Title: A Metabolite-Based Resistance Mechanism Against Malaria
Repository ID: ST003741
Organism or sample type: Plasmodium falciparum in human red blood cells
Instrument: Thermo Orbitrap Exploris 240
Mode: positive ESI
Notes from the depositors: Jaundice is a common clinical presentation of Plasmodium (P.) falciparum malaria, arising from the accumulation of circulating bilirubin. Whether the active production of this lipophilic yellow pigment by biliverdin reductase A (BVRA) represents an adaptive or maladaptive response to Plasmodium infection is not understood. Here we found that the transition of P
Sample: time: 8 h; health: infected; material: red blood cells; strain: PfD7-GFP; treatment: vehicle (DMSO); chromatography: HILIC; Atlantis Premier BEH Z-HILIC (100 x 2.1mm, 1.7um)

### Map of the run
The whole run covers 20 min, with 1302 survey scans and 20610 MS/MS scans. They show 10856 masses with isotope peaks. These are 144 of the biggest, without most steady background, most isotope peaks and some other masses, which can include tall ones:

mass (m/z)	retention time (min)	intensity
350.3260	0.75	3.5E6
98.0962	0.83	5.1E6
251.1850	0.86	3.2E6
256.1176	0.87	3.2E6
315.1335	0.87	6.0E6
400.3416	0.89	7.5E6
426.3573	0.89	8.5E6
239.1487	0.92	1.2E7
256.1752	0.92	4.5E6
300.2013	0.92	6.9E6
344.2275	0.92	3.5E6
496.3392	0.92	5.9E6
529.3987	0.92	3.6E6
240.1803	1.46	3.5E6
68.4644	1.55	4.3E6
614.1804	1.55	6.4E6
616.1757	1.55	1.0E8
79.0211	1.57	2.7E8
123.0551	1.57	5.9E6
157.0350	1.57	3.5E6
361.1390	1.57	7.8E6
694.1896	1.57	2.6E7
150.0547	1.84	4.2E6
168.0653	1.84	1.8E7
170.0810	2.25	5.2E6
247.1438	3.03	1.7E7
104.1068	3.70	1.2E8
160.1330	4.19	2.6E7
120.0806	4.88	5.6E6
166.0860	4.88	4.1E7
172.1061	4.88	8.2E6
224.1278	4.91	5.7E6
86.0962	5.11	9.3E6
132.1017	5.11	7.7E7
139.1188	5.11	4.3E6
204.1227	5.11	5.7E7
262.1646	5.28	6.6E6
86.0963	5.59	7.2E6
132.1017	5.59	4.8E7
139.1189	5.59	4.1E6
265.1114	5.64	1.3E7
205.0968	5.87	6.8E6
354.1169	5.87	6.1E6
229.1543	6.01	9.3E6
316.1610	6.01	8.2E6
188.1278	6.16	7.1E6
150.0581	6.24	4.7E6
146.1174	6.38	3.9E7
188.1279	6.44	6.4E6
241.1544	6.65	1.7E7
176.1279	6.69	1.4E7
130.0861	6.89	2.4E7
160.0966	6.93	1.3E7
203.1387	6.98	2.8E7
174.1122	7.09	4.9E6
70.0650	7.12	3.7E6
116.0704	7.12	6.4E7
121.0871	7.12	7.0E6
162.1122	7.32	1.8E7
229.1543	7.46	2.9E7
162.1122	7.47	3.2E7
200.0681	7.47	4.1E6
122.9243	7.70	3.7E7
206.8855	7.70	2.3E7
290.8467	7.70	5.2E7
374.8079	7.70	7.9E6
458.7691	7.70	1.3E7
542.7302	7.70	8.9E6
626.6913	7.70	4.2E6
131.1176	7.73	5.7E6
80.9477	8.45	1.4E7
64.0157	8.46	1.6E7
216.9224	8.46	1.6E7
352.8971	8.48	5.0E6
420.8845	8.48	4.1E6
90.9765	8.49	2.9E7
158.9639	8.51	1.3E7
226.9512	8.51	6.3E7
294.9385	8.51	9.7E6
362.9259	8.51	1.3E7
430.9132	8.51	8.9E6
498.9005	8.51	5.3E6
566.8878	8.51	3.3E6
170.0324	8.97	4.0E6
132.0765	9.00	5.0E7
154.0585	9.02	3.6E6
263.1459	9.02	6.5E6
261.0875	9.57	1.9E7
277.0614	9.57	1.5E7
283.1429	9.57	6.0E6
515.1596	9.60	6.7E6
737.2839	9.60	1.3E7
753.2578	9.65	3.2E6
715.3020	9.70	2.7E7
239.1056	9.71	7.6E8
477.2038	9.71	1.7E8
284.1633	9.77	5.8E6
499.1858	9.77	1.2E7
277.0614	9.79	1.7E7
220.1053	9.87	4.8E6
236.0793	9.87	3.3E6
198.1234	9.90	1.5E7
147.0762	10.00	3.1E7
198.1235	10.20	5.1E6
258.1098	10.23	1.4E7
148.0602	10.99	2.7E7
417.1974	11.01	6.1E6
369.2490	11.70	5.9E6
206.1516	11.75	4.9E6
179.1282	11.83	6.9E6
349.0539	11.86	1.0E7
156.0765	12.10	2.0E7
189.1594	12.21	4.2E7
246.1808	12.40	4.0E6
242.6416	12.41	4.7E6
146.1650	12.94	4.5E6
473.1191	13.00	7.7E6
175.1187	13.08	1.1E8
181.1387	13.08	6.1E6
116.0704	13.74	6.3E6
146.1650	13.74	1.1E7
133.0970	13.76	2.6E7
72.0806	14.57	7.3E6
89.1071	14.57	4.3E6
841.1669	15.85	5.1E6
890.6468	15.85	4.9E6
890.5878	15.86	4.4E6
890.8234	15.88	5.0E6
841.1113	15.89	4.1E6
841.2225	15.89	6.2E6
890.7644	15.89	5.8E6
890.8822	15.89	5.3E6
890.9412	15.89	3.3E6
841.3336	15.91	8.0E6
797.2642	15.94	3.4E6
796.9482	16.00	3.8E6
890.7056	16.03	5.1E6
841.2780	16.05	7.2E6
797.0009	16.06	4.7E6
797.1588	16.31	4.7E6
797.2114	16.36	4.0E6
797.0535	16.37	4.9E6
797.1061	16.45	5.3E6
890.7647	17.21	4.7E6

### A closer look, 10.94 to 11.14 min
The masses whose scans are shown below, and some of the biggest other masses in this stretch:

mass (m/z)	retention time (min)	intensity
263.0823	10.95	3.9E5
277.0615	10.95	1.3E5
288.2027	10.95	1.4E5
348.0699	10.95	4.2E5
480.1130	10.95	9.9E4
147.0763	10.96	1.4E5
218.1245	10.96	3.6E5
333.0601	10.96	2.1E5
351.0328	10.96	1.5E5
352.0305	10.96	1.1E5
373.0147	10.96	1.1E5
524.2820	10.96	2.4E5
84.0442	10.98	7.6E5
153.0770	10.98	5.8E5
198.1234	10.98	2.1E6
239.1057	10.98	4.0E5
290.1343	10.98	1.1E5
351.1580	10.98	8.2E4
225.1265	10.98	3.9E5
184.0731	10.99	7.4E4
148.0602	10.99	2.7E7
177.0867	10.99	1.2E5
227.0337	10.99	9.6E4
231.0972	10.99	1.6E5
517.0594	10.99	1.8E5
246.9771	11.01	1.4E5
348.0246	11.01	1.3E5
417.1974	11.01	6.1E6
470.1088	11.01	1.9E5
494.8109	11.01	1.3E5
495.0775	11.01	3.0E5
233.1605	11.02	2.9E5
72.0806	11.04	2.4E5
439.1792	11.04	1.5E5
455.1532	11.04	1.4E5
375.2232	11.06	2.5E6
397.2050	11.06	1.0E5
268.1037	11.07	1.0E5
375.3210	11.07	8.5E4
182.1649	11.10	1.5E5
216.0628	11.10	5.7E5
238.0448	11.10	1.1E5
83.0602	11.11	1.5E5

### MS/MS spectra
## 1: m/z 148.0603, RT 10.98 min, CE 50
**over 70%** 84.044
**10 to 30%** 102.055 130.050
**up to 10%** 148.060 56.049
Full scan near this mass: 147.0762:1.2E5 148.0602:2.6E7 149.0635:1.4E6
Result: C5H9NO4, seen as [M+H]+. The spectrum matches glutamic acid, NC(CCC(=O)O)C(=O)O (MSI level 2).
Assigned peaks:
  148.060 precursor
  130.050 C5H8NO3+
  102.055 C4H8NO2+
  84.044 C4H6NO+
  56.049 C3H6N+

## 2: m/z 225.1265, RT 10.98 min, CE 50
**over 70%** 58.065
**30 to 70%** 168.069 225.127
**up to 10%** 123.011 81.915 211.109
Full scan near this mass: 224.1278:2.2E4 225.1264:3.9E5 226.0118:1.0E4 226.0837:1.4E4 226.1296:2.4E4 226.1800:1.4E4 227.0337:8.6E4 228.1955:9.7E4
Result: Ion formula C8H21N2O3S+; adduct and structure open. Confidence 1.00. Class: Organic sulfonic acids and derivatives.
Assigned peaks:
  225.127 precursor
  168.069 C5H14NO3S+
  123.011 C3H7O3S+
  58.065 C3H8N+

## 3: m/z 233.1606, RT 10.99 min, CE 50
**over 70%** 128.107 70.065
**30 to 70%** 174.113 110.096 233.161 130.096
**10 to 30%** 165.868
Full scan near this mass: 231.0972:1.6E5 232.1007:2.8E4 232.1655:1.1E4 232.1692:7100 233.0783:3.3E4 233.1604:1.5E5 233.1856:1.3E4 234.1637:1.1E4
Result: C9H21N4O3+; most likely C9H20N4O3 as [M+H]+. No structure assigned. Confidence 0.96.
Possible structures for C9H20N4O3 [M+H]+ (probability):
  CC(O)CNC(CCCN=C(N)N)C(=O)O (in silico) (0.16)
  something else (0.84)
Assigned peaks:
  233.161 precursor
  174.113 C8H16NO3+
  128.107 C7H14NO+
  110.096 C7H12N+
  70.065 C4H8N+

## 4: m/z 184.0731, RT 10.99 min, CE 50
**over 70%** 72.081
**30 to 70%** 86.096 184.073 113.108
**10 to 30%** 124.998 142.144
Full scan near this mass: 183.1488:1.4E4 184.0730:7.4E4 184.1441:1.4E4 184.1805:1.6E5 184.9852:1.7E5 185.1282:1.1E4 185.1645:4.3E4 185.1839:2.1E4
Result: Ion formula C5H15NO4P+; adduct and structure open. Confidence 1.00. Class: Organic phosphoric acids and derivatives.
Assigned peaks:
  184.073 precursor
  86.096 C5H12N+
  72.081 C4H10N+

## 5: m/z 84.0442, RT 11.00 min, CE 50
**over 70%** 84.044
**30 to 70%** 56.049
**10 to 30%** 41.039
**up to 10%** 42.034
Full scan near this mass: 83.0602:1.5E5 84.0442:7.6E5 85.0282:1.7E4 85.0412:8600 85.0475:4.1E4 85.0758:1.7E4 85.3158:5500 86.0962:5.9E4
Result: Comes out with scan 1, whose fragments include this mass, so it may be a piece formed before the scan. Without that clue: Ion formula C4H6NO+; adduct and structure open. May be an in-source fragment. Confidence 1.00.
Assigned peaks:
  84.044 precursor
  56.049 C3H6N+
  42.034 C2H4N+
  41.039 C3H5+

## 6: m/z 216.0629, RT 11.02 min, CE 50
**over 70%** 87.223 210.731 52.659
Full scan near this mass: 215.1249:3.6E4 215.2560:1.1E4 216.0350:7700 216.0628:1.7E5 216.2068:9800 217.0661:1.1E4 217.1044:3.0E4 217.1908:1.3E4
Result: Best ion formula, uncertain: C5H15NO6P+. This scan alone may not settle the call. Much of the strong signal is not assigned to this ion.

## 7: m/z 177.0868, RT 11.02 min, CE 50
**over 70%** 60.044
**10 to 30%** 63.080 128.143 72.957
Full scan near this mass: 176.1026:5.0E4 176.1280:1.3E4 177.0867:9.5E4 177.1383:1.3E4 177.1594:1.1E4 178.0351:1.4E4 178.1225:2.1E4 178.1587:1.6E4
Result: Best ion formula, uncertain: C6H13N2O4+. Confidence 0.88. Class: Carboxylic acids and derivatives.
Assigned peaks:
  60.044 C2H6NO+

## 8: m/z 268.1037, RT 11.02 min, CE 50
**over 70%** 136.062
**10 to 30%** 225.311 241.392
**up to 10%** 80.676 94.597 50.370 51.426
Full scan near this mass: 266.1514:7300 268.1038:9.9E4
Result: Ion formula C10H14N5O4+; adduct and structure open. This scan alone may not settle the call. Confidence 0.97.
Possible structures for C10H13N5O4 [M+H]+ (probability):
  2-(hydroxymethyl)-5-(2-imino-1H-purin-9-yl)oxolane-3,4-diol, N=c1nc2c(c[nH]1)ncn2C1OC(CO)C(O)C1O (0.14)
  Adenosine, Nc1ncnc2c1ncn2C1OC(CO)C(O)C1O (0.05)
  2-(6-aminopurin-9-yl)oxane-3,4,5-triol, Nc1ncnc2c1ncn2C1OCC(O)C(O)C1O (0.04)
  something else (0.77)
Assigned peaks:
  136.062 C5H6N5+

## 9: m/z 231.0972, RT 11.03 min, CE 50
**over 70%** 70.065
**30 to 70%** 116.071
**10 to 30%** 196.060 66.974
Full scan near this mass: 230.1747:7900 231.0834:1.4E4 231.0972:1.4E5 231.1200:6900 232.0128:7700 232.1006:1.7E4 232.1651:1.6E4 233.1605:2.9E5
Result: Tentatively Aspartyl-proline, NC(CC(=O)O)C(=O)N1CCCC1C(=O)O or a related isomer (C9H14N2O5, [M+H]+). Confidence 0.51.
Possible structures for C9H14N2O5 [M+H]+ (probability):
  Aspartyl-proline, NC(CC(=O)O)C(=O)N1CCCC1C(=O)O (0.37)
  something else (0.63)
Assigned peaks:
  196.060 C9H10NO4+
  116.071 C5H10NO2+
  70.065 C4H8N+

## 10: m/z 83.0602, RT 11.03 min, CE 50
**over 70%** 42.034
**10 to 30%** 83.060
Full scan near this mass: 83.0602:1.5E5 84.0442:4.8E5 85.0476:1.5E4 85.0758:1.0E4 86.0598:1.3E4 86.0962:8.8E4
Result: Ion formula C4H7N2+; adduct and structure open. Confidence 0.99.
Assigned peaks:
  83.060 precursor
  42.034 C2H4N+

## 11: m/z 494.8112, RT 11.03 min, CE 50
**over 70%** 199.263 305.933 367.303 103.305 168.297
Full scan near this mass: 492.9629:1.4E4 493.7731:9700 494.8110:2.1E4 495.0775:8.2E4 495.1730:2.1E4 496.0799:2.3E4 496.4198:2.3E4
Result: Likely inorganic or metal-containing ion. This scan alone may not settle the call. Confidence 0.78. The spectrum may be mixed.

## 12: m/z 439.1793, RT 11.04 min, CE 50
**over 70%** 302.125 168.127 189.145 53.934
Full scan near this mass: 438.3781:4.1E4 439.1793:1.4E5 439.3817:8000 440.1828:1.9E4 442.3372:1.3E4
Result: Ion formula C17H28N4NaO8+; adduct and structure open. Another ion of the same compound would help confirm this.

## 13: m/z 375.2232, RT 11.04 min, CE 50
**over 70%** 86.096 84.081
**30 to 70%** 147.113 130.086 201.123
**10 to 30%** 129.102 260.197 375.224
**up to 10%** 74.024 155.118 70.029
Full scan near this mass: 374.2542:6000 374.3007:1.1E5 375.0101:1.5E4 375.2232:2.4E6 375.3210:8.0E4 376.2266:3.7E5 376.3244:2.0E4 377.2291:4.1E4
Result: C16H31N4O6+; most likely C16H30N4O6 as [M+H]+. No structure assigned. Confidence 1.00.
Possible structures for C16H30N4O6 [M+H]+ (probability):
  aspartylleucyllysine, CC(C)CC(NC(=O)C(N)CC(=O)O)C(=O)NC(CCCCN)C(=O)O (0.10)
  aspartylisoleucyllysine, CCC(C)C(NC(=O)C(N)CC(=O)O)C(=O)NC(CCCCN)C(=O)O (0.09)
  something else (0.81)
Assigned peaks:
  375.224 precursor
  260.197 C12H26N3O3+
  201.123 C9H17N2O3+
  155.118 C8H15N2O+
  147.113 C6H15N2O2+
  130.086 C6H12NO2+
  129.102 C6H13N2O+
  86.096 C5H12N+
  84.081 C5H10N+
  74.024 C2H4NO2+
  70.029 C3H4NO+

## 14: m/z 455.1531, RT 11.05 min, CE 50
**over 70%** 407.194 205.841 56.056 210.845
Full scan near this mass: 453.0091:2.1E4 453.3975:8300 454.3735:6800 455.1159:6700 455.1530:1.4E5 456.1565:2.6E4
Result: Elutes with scan 12, and the two masses fit one molecule, C17H28N4O8, as [M+Na]+ there and [M+K]+ here. The ion is then C17H28KN4O8+.

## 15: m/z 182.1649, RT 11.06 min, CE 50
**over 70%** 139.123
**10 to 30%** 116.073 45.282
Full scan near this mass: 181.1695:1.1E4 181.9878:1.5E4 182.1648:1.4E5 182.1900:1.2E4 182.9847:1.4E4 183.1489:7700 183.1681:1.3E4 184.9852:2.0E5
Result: Ion formula C10H20N3+; adduct and structure open. This scan alone may not settle the call. Confidence 0.97.
Assigned peaks:
  139.123 C8H15N2+

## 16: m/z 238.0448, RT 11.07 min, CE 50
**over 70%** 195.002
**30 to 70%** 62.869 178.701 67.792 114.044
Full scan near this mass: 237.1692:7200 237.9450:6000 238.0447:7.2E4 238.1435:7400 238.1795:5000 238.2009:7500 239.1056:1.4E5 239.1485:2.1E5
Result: Best ion formula, uncertain: C5H14NNaO6P+. This scan alone may not settle the call. Much of the strong signal is not assigned to this ion.

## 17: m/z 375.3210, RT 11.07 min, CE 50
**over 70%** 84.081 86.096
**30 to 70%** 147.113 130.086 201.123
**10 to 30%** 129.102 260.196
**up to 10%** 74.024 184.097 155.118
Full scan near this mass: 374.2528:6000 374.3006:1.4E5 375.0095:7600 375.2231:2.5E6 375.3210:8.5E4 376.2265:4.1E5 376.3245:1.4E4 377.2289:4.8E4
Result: Ion formula C20H43N2O4+; adduct and structure open. This scan alone may not settle the call. Confidence 0.95. The spectrum may be mixed.
Assigned peaks:
  201.123 C9H17N2O3+
  184.097 C9H14NO3+
  155.118 C8H15N2O+
  147.113 C6H15N2O2+
  130.086 C6H12NO2+
  129.102 C6H13N2O+
  86.096 C5H12N+
  84.081 C5H10N+
  74.024 C2H4NO2+

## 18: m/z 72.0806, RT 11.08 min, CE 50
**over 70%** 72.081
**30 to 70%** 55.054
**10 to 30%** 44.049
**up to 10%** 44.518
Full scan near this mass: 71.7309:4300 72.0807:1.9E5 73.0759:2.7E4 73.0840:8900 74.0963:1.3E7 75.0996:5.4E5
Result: C4H10N+; most likely C4H9N as [M+H]+. No structure assigned. Confidence 0.88.
Possible structures for C4H9N [M+H]+ (probability):
  Pyrrolidine, C1CCNC1 (0.18)
  butan-1-imine, CCCC=N (0.03)
  something else (0.79)
Assigned peaks:
  72.081 precursor
  55.054 C4H7+
  44.049 C2H6N+

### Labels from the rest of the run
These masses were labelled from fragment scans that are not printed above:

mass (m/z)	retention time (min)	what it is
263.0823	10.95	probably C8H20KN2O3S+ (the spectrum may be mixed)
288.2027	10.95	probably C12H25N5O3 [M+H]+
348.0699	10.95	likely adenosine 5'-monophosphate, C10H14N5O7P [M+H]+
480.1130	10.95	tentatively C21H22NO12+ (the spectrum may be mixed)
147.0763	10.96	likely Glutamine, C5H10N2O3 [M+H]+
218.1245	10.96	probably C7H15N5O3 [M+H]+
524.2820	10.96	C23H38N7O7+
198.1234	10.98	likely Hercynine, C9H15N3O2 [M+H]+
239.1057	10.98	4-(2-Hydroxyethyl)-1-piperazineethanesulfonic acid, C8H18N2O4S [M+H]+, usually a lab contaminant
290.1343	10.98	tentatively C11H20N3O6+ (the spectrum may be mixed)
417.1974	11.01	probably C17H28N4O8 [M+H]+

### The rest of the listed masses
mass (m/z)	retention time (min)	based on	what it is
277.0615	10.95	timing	probably [M+K]+ of the molecule that gives 239.1057 (C8H18N2O4S), usually a lab contaminant
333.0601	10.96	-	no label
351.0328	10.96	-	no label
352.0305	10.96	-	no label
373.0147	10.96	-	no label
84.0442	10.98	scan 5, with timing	C4H6NO+, probably an in-source fragment of the molecule that gives 148.0602 (putatively glutamic acid)
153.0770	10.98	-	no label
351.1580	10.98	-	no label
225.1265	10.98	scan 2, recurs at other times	C8H21N2O3S+ (perhaps background, or a peak's tail)
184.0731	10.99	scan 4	C5H15NO4P+
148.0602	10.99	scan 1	putatively glutamic acid, C5H9NO4 [M+H]+
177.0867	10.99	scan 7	tentatively C6H13N2O4+
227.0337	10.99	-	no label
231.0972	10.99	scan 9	tentatively Aspartyl-proline or an isomer, C9H14N2O5 [M+H]+
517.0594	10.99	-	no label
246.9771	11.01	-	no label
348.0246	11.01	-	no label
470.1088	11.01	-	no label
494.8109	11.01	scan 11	probably an inorganic or metal-containing ion
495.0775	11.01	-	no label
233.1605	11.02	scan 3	probably C9H20N4O3 [M+H]+
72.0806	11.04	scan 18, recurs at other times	probably C4H9N [M+H]+ (perhaps background, or a peak's tail)
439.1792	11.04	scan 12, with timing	probably [M+Na]+ of the molecule that gives 417.1974 (C17H28N4O8)
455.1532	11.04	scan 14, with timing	probably [M+K]+ of the molecule that gives 417.1974 (C17H28N4O8)
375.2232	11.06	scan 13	probably C16H30N4O6 [M+H]+
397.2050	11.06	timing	probably [M+Na]+ of the molecule that gives 375.2232 (C16H30N4O6)
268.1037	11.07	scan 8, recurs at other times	probably C10H14N5O4+ (perhaps background, or a peak's tail)
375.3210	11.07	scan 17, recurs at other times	probably C20H43N2O4+ (the spectrum may be mixed) (perhaps background, or a peak's tail)
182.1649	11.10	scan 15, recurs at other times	probably C10H20N3+ (perhaps background, or a peak's tail)
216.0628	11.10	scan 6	tentatively C5H15NO6P+ (the spectrum may be mixed)
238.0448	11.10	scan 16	tentatively C5H14NNaO6P+ (the spectrum may be mixed)
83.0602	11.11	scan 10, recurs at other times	C4H7N2+ (perhaps background, or a peak's tail)

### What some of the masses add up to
- At 10.98 min, 2 masses probably come from one molecule, 4-(2-Hydroxyethyl)-1-piperazineethanesulfonic acid (C8H18N2O4S), usually a lab contaminant: 239.1057 [M+H]+ and 277.0615 [M+K]+.
- At 10.99 min, 2 masses probably come from one molecule, putatively glutamic acid (C5H9NO4): 148.0602 [M+H]+ and 84.0442 fragment.
- At 11.01 min, 3 masses probably come from one molecule, C17H28N4O8: 417.1974 [M+H]+, 439.1792 [M+Na]+ and 455.1532 [M+K]+.
- At 11.06 min, 2 masses probably come from one molecule, C16H30N4O6: 375.2232 [M+H]+ and 397.2050 [M+Na]+.